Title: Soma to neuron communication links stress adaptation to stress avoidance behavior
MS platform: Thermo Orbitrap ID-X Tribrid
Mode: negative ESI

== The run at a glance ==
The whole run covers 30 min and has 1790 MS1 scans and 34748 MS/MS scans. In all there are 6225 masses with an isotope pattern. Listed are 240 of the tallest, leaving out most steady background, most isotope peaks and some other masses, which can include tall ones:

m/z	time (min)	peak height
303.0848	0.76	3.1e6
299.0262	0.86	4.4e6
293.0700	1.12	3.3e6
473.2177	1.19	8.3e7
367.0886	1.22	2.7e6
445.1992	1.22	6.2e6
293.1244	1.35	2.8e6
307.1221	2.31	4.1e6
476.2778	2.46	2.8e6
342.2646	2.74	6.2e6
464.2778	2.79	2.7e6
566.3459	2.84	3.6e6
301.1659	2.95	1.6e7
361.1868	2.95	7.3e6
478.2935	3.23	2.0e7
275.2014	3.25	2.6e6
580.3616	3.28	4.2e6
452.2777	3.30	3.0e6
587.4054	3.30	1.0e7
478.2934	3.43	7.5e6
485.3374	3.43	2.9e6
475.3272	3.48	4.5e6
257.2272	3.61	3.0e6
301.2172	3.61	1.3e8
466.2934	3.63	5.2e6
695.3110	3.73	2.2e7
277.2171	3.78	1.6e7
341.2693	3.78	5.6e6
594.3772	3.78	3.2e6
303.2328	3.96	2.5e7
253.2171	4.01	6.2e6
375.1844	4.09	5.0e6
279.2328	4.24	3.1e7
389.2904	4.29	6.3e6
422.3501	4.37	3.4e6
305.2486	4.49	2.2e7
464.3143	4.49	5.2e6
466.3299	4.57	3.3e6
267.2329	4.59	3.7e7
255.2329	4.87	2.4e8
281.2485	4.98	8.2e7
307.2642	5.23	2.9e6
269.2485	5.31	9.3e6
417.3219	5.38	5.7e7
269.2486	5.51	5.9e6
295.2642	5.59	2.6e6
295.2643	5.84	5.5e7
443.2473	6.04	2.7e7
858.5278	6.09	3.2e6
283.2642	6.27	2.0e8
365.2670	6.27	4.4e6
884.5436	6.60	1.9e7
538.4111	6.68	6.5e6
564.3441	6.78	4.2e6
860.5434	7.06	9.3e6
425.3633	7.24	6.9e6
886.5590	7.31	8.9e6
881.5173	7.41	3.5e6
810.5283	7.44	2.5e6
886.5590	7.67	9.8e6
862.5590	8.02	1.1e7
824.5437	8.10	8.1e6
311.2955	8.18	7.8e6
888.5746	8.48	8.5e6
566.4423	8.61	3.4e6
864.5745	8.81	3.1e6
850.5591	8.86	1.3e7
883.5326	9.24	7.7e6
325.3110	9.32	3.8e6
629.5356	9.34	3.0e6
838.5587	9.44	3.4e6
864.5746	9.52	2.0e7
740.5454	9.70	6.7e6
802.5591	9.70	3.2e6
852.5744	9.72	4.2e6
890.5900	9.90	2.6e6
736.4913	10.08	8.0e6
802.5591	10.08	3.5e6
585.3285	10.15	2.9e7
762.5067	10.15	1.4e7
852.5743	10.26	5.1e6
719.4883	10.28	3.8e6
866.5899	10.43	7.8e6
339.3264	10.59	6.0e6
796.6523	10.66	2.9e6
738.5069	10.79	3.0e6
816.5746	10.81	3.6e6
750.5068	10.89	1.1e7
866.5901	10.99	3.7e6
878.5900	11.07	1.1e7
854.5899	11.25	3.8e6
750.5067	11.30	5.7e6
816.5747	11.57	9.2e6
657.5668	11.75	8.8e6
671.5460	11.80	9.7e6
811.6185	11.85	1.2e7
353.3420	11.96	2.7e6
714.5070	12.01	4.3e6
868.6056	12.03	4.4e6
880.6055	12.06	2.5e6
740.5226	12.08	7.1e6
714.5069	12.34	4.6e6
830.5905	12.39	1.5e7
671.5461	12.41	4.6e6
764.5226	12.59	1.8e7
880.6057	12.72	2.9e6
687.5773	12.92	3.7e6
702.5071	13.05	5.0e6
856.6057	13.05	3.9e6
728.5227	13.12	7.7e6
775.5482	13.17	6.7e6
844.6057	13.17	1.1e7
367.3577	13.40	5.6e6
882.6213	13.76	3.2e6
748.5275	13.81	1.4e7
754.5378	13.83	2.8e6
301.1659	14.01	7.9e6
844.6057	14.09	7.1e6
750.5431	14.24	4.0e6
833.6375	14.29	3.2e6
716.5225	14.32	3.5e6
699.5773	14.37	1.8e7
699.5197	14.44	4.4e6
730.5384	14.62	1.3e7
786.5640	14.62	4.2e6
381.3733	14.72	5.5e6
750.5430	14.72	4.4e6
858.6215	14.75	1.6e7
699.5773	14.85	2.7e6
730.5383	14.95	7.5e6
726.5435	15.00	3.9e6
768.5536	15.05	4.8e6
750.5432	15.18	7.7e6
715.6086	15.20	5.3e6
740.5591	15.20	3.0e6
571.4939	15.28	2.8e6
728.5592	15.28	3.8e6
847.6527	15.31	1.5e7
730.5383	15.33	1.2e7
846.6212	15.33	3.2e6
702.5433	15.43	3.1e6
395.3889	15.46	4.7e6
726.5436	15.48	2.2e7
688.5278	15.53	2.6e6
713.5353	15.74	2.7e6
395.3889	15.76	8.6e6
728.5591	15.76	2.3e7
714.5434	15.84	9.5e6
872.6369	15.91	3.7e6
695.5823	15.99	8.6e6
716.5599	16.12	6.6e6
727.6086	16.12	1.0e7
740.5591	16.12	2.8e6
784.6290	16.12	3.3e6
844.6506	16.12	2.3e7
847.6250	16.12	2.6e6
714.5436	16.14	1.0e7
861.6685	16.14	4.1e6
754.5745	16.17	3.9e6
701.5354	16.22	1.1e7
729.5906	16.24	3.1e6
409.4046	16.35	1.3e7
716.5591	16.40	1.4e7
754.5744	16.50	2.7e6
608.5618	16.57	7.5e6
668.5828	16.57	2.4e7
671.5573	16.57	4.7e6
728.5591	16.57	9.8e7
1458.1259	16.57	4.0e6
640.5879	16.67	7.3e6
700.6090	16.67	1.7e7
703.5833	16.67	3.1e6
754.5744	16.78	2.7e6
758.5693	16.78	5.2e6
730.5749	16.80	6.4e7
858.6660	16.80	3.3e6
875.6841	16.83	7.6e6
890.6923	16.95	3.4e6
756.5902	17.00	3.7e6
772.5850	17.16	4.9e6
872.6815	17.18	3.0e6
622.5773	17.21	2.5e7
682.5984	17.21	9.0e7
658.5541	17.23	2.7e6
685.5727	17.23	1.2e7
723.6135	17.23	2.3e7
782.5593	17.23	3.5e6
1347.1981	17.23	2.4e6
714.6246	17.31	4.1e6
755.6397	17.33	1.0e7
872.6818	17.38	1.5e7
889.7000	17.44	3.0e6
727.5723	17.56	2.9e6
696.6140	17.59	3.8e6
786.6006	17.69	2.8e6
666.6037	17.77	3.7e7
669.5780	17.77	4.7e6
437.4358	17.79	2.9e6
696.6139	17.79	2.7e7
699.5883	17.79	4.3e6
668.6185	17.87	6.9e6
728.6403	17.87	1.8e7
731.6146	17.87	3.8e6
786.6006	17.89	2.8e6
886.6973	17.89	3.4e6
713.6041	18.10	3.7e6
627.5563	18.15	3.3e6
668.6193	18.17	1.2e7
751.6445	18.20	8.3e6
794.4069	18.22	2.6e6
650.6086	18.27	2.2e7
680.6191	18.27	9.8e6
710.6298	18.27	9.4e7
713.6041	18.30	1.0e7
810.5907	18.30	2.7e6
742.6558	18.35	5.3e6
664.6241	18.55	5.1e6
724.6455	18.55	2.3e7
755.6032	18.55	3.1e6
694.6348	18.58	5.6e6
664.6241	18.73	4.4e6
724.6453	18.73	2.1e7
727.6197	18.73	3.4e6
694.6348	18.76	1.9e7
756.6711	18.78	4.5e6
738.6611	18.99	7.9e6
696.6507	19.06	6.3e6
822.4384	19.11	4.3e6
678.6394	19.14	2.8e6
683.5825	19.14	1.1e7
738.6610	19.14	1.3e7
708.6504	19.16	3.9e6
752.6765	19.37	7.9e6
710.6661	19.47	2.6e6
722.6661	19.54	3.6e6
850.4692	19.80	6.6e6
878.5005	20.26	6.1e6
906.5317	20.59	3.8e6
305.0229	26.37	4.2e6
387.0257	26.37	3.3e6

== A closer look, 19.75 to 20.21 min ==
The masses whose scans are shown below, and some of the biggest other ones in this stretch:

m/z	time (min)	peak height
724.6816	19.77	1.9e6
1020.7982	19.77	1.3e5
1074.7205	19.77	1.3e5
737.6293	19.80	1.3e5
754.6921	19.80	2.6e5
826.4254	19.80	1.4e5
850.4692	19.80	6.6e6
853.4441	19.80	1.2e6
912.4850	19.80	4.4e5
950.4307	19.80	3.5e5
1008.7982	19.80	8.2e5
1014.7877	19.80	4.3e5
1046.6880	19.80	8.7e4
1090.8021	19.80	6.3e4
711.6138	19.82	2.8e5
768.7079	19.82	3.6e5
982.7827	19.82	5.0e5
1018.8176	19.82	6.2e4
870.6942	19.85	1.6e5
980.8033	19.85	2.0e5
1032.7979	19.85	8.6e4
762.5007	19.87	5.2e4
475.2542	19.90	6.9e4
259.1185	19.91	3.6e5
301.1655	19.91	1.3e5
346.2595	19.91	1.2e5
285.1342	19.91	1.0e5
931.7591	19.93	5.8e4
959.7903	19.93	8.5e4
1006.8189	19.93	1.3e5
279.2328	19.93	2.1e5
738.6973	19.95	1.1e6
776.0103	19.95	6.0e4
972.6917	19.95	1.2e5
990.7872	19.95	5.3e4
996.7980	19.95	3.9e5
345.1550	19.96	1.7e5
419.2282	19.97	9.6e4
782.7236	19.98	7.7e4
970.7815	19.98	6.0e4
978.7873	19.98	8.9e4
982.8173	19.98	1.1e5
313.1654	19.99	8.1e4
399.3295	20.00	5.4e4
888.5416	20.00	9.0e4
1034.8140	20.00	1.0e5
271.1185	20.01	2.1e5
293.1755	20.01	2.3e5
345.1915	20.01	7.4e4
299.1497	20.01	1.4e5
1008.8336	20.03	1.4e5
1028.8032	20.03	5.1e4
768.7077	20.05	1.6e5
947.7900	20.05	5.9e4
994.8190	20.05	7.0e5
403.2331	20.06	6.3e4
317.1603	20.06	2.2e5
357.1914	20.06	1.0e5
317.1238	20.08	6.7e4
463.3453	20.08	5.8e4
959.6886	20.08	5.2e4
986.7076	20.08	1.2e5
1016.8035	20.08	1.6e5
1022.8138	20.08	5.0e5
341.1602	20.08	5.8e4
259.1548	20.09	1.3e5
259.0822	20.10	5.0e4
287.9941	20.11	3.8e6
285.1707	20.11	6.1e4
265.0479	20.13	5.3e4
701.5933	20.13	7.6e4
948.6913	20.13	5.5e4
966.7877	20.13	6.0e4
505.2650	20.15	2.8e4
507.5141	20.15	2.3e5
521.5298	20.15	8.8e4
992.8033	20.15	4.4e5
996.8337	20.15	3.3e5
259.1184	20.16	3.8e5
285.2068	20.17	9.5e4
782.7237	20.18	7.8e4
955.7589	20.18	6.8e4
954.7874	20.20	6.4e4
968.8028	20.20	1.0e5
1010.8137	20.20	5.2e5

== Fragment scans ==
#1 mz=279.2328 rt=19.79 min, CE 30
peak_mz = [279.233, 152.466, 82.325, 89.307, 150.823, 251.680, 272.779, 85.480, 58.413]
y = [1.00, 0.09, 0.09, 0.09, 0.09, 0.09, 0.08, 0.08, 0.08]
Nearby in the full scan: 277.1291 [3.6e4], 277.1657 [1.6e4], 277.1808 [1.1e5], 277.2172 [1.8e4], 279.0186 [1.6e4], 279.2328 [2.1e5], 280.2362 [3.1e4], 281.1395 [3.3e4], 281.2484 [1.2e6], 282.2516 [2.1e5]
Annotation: Ion formula probably C18H31O2-. May be an in-source fragment.

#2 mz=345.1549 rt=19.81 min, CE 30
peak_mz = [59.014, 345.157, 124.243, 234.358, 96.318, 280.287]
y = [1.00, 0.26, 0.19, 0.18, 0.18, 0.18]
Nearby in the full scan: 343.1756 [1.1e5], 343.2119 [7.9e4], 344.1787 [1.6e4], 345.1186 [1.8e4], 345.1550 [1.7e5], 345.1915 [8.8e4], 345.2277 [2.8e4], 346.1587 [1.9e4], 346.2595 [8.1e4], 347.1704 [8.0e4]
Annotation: Composition C16H25O8-; not identified further. A better scan would help confirm this.
Assigned peaks:
345.157 = precursor
59.014 = C2H3O2-

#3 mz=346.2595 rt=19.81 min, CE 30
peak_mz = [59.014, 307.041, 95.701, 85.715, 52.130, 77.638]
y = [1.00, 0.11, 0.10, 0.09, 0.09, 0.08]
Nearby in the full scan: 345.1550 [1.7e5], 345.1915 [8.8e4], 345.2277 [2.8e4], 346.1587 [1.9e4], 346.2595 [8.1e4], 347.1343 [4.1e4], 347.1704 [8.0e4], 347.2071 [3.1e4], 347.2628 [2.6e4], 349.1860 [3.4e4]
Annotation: Composition C18H36NO5-; not identified further. A better scan would help confirm this.
Assigned peaks:
59.014 = C2H3O2-

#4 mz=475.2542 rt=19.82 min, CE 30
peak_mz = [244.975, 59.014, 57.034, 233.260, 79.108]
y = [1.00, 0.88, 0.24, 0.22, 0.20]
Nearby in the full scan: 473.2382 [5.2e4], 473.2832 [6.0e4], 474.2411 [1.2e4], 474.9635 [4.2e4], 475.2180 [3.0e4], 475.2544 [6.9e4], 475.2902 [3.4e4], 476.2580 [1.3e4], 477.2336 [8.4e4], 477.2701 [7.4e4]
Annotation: Ion formula probably C23H39O10-. Another ion of the same compound would help confirm this. Some main peaks are unassigned, so the spectrum may be mixed. The spectrum may be mixed.

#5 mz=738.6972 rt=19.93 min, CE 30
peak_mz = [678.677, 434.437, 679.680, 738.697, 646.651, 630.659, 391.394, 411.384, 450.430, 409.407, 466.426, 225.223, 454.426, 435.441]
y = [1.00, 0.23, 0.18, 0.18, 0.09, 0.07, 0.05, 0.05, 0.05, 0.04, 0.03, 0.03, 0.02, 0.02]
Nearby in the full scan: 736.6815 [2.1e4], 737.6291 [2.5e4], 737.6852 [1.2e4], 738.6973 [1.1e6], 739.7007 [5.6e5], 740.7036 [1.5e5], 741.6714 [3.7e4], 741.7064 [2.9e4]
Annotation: Composition C46H92NO5-; not identified further. Class: Sphingolipids.
Assigned peaks:
738.697 = precursor
678.677 = C44H88NO3- loss of C2H4O2
646.651 = C43H84NO2- loss of C3H8O3
434.437 = C29H56NO-
411.384 = C26H51O3-
391.394 = C27H51O-

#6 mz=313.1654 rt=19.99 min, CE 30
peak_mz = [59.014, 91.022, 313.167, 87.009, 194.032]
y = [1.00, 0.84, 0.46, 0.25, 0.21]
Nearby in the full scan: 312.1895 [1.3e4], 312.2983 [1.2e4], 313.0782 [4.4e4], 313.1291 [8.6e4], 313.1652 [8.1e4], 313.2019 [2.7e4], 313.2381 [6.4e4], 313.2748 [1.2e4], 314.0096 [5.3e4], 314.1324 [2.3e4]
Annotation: Composition C16H25O6-; not identified further. Another ion of the same compound would help confirm this.
Assigned peaks:
313.167 = precursor
87.009 = C3H3O3-
59.014 = C2H3O2-

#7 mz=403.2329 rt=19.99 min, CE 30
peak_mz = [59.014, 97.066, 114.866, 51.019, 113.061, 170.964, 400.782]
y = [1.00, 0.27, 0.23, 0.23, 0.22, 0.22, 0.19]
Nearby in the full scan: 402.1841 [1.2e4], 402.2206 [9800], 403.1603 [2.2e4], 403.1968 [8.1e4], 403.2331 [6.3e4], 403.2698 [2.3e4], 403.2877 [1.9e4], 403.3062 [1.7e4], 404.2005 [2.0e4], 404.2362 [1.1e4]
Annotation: Composition C20H35O8-; not identified further.
Assigned peaks:
113.061 = C6H9O2-
97.066 = C6H9O-
59.014 = C2H3O2-

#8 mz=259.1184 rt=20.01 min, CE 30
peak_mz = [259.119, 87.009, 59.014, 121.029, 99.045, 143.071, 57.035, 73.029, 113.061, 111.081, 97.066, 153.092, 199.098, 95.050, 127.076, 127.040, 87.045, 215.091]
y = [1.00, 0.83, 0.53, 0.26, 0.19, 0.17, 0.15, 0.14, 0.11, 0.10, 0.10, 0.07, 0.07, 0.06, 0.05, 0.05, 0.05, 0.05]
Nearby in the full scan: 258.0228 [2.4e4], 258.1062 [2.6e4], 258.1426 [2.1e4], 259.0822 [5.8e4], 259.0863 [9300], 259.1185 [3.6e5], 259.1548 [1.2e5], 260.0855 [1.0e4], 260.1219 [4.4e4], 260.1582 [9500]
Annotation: Composition C12H19O6-; not identified further.
Assigned peaks:
259.119 = precursor
215.091 = C10H15O5- loss of C2H4O
199.098 = C10H15O4- loss of C2H4O2
153.092 = C9H13O2-
143.071 = C7H11O3-
127.076 = C7H11O2-
127.040 = C6H7O3-
121.029 = C7H5O2-
113.061 = C6H9O2-
111.081 = C7H11O-
99.045 = C5H7O2-
97.066 = C6H9O-
95.050 = C6H7O-
87.045 = C4H7O2-
87.009 = C3H3O3-
73.029 = C3H5O2-
59.014 = C2H3O2-
57.035 = C3H5O-

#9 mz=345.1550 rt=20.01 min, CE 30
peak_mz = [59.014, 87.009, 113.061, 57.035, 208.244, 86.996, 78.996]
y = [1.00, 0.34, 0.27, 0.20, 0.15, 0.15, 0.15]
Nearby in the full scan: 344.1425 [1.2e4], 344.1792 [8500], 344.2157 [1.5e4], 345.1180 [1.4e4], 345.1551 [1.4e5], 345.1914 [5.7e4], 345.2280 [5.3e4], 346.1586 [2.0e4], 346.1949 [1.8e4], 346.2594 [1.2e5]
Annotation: Composition C16H25O8-; not identified further.
Assigned peaks:
113.061 = C6H9O2-
87.009 = C3H3O3-
59.014 = C2H3O2-
57.035 = C3H5O-

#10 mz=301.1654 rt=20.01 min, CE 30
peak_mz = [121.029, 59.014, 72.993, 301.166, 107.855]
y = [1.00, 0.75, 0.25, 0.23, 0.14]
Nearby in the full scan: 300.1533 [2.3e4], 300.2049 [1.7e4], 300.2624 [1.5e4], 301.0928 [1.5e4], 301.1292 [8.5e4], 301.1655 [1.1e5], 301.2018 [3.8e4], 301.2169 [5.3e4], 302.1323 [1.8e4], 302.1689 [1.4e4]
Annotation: Composition C15H25O6-; not identified further.
Assigned peaks:
301.166 = precursor
121.029 = C7H5O2-
72.993 = C2HO3-
59.014 = C2H3O2-

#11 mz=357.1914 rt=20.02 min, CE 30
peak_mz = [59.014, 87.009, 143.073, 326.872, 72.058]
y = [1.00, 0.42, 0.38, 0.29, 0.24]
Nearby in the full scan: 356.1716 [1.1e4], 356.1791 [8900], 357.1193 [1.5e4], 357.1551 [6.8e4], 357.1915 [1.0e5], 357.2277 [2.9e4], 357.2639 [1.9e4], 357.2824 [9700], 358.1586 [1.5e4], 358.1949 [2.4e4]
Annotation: Composition C18H29O7-; not identified further.
Assigned peaks:
87.009 = C3H3O3-
59.014 = C2H3O2-

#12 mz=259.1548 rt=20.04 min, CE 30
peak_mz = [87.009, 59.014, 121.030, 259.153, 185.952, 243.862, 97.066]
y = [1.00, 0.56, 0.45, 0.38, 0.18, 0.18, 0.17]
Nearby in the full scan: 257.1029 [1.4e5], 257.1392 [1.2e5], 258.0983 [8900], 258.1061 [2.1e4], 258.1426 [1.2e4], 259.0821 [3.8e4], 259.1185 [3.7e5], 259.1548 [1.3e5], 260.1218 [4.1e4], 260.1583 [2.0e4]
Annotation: Composition C13H23O5-; not identified further.
Assigned peaks:
259.153 = precursor
121.030 = C7H5O2-
97.066 = C6H9O-
87.009 = C3H3O3-
59.014 = C2H3O2-

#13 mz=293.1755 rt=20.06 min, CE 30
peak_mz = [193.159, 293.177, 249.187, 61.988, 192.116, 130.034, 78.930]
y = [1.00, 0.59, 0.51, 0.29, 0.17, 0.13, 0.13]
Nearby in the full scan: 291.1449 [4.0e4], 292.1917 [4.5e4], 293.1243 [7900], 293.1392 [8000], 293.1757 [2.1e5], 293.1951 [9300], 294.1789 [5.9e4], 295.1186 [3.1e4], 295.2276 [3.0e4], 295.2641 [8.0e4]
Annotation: Composition C17H25O4-; not identified further.
Assigned peaks:
293.177 = precursor
249.187 = C16H25O2- loss of CO2
193.159 = C13H21O-
192.116 = C12H16O2-•

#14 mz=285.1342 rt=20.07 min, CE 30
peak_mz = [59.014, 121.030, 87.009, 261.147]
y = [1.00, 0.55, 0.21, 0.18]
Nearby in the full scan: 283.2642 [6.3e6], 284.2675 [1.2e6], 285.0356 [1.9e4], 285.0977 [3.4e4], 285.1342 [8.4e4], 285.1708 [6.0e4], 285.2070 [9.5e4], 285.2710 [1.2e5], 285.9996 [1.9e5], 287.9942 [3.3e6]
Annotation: Composition C14H21O6-; not identified further.
Assigned peaks:
121.030 = C7H5O2-
87.009 = C3H3O3-
59.014 = C2H3O2-

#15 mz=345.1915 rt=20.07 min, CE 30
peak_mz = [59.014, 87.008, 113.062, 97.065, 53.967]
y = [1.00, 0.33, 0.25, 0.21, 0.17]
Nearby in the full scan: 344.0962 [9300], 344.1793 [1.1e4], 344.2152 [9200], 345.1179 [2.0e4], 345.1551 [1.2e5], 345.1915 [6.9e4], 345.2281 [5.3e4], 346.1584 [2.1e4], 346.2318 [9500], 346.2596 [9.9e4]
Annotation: Composition C17H29O7-; not identified further.
Assigned peaks:
113.062 = C6H9O2-
97.065 = C6H9O-
87.008 = C3H3O3-
59.014 = C2H3O2-

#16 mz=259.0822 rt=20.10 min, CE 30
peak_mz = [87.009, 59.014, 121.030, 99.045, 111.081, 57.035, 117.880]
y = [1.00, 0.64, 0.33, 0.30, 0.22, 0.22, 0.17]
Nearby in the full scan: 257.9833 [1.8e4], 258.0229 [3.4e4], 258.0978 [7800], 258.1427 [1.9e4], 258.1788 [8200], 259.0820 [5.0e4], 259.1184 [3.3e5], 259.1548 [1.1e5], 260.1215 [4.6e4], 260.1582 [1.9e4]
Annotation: Composition C11H15O7-; not identified further.
Assigned peaks:
121.030 = C7H5O2-
111.081 = C7H11O-
99.045 = C5H7O2-
87.009 = C3H3O3-
59.014 = C2H3O2-
57.035 = C3H5O-

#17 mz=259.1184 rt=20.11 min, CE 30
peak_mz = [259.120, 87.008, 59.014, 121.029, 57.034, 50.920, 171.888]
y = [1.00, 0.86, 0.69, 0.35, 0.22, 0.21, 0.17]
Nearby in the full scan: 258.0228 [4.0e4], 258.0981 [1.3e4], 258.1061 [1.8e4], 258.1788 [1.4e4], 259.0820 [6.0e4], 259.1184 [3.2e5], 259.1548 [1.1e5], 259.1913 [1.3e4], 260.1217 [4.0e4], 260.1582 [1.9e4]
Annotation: Composition C12H19O6-; not identified further.
Assigned peaks:
259.120 = precursor
121.029 = C7H5O2-
87.008 = C3H3O3-
59.014 = C2H3O2-
57.034 = C3H5O-

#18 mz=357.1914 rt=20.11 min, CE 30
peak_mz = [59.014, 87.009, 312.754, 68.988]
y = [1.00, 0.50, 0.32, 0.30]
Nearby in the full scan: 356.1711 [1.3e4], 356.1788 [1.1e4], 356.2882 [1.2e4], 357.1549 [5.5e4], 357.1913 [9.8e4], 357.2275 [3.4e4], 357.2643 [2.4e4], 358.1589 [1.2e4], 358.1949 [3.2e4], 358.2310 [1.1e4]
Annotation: Composition C18H29O7-; not identified further.
Assigned peaks:
87.009 = C3H3O3-
59.014 = C2H3O2-

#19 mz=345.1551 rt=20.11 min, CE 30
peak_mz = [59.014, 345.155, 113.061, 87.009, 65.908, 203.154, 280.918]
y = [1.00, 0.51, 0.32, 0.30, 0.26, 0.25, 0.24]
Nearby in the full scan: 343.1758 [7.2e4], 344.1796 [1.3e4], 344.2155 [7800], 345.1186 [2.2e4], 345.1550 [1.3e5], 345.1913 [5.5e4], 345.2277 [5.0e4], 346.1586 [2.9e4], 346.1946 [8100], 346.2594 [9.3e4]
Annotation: Composition C16H25O8-; not identified further.
Assigned peaks:
345.155 = precursor
113.061 = C6H9O2-
87.009 = C3H3O3-
59.014 = C2H3O2-

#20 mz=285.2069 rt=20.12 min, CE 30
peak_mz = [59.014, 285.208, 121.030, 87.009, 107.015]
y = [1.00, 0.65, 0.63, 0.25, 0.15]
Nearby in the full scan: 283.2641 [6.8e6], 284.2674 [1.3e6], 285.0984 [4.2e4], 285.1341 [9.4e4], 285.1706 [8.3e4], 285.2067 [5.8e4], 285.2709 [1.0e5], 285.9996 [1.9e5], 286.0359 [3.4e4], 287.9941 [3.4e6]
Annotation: Composition C16H29O4-; not identified further.
Assigned peaks:
285.208 = precursor
121.030 = C7H5O2-
87.009 = C3H3O3-
59.014 = C2H3O2-

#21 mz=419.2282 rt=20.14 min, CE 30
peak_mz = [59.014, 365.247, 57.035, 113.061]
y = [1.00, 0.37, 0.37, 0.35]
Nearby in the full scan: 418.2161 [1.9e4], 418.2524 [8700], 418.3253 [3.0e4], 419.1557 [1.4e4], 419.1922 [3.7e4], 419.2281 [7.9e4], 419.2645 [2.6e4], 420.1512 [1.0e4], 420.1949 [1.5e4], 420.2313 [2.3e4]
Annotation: Composition C20H35O9-; not identified further. A better scan would help confirm this. The spectrum may be mixed.
Assigned peaks:
113.061 = C6H9O2-
59.014 = C2H3O2-
57.035 = C3H5O-

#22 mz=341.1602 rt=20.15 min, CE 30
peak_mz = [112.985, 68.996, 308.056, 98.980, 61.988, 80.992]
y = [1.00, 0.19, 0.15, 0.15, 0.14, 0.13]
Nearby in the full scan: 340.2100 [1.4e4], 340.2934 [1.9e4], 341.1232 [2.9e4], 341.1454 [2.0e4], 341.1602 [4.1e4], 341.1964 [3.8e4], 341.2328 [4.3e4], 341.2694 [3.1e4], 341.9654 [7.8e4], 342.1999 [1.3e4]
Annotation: Ion formula probably C17H25O7-. Another ion of the same compound would help confirm this. Some main peaks are unassigned, so the spectrum may be mixed. The spectrum may be mixed.

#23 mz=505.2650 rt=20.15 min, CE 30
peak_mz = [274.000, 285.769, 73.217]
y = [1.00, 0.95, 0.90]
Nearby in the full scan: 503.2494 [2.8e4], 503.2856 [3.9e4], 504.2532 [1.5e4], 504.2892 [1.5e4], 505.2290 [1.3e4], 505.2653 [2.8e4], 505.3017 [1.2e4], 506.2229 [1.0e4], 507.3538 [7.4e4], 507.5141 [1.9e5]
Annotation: Ion formula probably C24H41O11-. Another ion of the same compound would help confirm this. Some main peaks are unassigned, so the spectrum may be mixed.

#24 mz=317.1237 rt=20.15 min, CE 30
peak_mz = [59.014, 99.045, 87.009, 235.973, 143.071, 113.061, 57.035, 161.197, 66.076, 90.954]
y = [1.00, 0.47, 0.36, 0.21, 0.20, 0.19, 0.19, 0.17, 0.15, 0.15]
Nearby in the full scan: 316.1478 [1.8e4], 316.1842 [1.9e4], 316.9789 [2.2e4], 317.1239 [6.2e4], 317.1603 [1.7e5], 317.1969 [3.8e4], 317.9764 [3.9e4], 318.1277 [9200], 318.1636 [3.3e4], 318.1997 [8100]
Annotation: Composition C14H21O8-; not identified further. A better scan would help confirm this. The spectrum may be mixed.
Assigned peaks:
143.071 = C7H11O3-
113.061 = C6H9O2-
99.045 = C5H7O2-
87.009 = C3H3O3-
59.014 = C2H3O2-
57.035 = C3H5O-

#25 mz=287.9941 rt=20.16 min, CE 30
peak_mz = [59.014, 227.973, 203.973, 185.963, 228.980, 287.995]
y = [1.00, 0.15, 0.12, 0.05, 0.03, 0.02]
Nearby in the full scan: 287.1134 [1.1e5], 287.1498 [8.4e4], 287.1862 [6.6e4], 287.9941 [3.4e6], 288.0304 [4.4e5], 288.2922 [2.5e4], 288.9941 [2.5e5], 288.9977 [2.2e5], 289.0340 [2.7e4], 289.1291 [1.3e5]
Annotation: Mass differences fit C2H4O2 to 227.973. Tentative formulas, best first: C6H11NO8PS-, score 0.89. Top candidate: [M-H]- of C6H12NO8PS. Assuming C6H11NO8PS-: fragments: 227.973 C4H7NO6PS-, 203.973 C2H7NO6PS-, 185.963 C2H5NO5PS-, 59.014 C2H3O2-.

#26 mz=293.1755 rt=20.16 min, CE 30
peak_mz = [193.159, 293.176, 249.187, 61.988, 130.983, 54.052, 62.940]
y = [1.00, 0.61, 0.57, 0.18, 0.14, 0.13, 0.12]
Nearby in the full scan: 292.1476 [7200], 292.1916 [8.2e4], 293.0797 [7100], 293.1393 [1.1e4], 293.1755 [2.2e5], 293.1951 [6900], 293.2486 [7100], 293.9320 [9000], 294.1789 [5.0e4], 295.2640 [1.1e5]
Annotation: Composition C17H25O4-; not identified further.

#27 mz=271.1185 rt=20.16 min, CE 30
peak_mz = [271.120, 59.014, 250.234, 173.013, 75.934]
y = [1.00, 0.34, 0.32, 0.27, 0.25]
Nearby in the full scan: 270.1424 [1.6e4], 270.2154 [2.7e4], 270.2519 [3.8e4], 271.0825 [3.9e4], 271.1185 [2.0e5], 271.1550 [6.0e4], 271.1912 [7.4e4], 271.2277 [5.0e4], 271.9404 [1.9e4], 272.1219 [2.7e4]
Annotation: Composition C13H19O6-; not identified further. A better scan would help confirm this. The spectrum may be mixed.

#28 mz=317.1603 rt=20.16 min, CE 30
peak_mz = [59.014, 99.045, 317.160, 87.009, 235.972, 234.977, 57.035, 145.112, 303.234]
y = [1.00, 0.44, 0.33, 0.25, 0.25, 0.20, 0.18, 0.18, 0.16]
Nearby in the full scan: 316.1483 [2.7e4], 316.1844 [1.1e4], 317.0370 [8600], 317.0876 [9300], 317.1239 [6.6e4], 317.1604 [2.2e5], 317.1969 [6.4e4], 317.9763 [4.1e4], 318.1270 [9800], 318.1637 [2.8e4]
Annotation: Ion formula probably C15H25O7-.
Assigned peaks:
317.160 = precursor
99.045 = C5H7O2-
87.009 = C3H3O3-
59.014 = C2H3O2-
57.035 = C3H5O-

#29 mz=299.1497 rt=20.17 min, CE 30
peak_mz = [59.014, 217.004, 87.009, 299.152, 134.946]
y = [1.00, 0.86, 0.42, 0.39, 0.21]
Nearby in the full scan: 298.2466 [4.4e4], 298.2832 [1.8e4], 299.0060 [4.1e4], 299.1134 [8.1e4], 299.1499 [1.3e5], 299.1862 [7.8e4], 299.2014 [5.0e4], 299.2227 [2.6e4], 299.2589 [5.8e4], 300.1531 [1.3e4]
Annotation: Ion formula probably C15H23O6-. A better scan would help confirm this. The spectrum may be mixed.
Assigned peaks:
299.152 = precursor
87.009 = C3H3O3-
59.014 = C2H3O2-

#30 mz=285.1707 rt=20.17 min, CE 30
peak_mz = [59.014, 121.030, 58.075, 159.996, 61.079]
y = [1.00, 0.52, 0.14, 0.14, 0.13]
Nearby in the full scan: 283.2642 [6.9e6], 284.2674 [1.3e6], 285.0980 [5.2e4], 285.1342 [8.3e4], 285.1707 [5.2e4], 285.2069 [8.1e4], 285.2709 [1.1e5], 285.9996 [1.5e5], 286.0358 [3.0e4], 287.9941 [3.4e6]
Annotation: Ion formula probably C15H25O5-. The spectrum may be mixed.
Assigned peaks:
121.030 = C7H5O2-
59.014 = C2H3O2-

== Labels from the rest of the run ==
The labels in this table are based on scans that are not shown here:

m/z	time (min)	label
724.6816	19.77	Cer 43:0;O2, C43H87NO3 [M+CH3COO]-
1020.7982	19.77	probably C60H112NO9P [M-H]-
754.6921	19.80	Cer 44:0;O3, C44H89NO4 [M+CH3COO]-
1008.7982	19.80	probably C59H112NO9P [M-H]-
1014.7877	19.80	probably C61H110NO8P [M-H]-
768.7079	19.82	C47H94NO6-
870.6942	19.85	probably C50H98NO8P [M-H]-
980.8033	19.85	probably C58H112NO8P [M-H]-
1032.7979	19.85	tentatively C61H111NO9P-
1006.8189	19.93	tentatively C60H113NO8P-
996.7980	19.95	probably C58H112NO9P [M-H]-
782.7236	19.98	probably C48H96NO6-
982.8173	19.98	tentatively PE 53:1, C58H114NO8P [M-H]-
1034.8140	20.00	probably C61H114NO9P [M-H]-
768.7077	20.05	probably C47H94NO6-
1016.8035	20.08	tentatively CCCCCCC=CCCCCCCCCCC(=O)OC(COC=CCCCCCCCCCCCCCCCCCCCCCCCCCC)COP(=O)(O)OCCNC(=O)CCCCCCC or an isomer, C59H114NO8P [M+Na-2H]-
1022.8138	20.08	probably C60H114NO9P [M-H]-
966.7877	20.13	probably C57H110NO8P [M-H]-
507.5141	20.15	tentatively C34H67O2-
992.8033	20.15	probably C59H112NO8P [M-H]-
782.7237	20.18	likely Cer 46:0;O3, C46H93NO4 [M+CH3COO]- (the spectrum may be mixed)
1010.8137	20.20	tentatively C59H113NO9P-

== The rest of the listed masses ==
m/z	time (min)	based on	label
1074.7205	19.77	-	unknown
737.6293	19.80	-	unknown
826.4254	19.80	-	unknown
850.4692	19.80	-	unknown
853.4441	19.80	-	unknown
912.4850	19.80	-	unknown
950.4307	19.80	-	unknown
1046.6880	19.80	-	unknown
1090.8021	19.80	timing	probably [M-H+CH3COONa]- of the molecule that gives 1008.7982 (C59H112NO9P)
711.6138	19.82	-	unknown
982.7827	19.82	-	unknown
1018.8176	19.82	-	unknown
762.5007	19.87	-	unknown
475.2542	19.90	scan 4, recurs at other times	tentatively C23H39O10- (the spectrum may be mixed) (perhaps background, or a peak's tail)
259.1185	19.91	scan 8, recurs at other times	C12H19O6- (perhaps background, or a peak's tail)
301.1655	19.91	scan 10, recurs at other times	C15H25O6- (perhaps background, or a peak's tail)
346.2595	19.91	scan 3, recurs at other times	probably C18H36NO5- (perhaps background, or a peak's tail)
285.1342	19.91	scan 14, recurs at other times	C14H21O6- (perhaps background, or a peak's tail)
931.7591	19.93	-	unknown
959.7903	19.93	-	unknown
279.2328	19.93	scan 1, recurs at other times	tentatively C18H31O2- (perhaps background, or a peak's tail)
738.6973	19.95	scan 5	C46H92NO5-
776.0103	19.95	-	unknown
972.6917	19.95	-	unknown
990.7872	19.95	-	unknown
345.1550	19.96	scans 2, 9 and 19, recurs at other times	probably C16H25O8- (perhaps background, or a peak's tail)
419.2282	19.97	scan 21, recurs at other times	probably C20H35O9- (the spectrum may be mixed) (perhaps background, or a peak's tail)
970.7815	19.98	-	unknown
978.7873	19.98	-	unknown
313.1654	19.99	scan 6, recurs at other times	probably C16H25O6- (perhaps background, or a peak's tail)
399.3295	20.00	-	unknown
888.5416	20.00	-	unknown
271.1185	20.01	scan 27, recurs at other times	probably C13H19O6- (the spectrum may be mixed) (perhaps background, or a peak's tail)
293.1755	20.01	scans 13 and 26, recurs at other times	C17H25O4- (perhaps background, or a peak's tail)
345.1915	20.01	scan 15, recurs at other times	C17H29O7- (perhaps background, or a peak's tail)
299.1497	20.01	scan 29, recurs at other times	tentatively C15H23O6- (the spectrum may be mixed) (perhaps background, or a peak's tail)
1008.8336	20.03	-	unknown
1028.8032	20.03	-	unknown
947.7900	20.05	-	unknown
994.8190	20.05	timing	probably [M-H]- of the molecule that gives 1016.8035 (C59H114NO8P)
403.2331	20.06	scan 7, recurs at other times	C20H35O8- (perhaps background, or a peak's tail)
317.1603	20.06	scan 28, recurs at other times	tentatively C15H25O7- (perhaps background, or a peak's tail)
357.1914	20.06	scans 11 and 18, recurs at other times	C18H29O7- (perhaps background, or a peak's tail)
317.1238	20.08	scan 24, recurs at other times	probably C14H21O8- (the spectrum may be mixed) (perhaps background, or a peak's tail)
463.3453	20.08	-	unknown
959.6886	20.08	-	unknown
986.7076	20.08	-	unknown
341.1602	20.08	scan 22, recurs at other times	tentatively C17H25O7- (the spectrum may be mixed) (perhaps background, or a peak's tail)
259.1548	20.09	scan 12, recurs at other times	C13H23O5- (perhaps background, or a peak's tail)
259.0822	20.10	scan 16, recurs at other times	C11H15O7- (perhaps background, or a peak's tail)
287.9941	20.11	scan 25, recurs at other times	unknown (perhaps background, or a peak's tail)
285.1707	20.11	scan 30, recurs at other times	tentatively C15H25O5- (the spectrum may be mixed) (perhaps background, or a peak's tail)
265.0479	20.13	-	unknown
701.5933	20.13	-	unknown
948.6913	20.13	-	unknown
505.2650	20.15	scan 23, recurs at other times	tentatively C24H41O11- (the spectrum may be mixed) (perhaps background, or a peak's tail)
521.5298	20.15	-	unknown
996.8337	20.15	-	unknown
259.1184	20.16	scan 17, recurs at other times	C12H19O6- (perhaps background, or a peak's tail)
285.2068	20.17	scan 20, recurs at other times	C16H29O4- (perhaps background, or a peak's tail)
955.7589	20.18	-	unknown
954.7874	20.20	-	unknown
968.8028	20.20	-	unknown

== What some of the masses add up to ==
- At 19.80 min, 2 masses probably come from one molecule, C59H112NO9P: 1008.7982 [M-H]- and 1090.8021 [M-H+CH3COONa]-.
- At 20.08 min, 2 masses probably come from one molecule, tentatively CCCCCCC=CCCCCCCCCCC(=O)OC(COC=CCCCCCCCCCCCCCCCCCCCCCCCCCC)COP(=O)(O)OCCNC(=O)CCCCCCC or an isomer (C59H114NO8P): 1016.8035 [M+Na-2H]- and 994.8190 [M-H]-.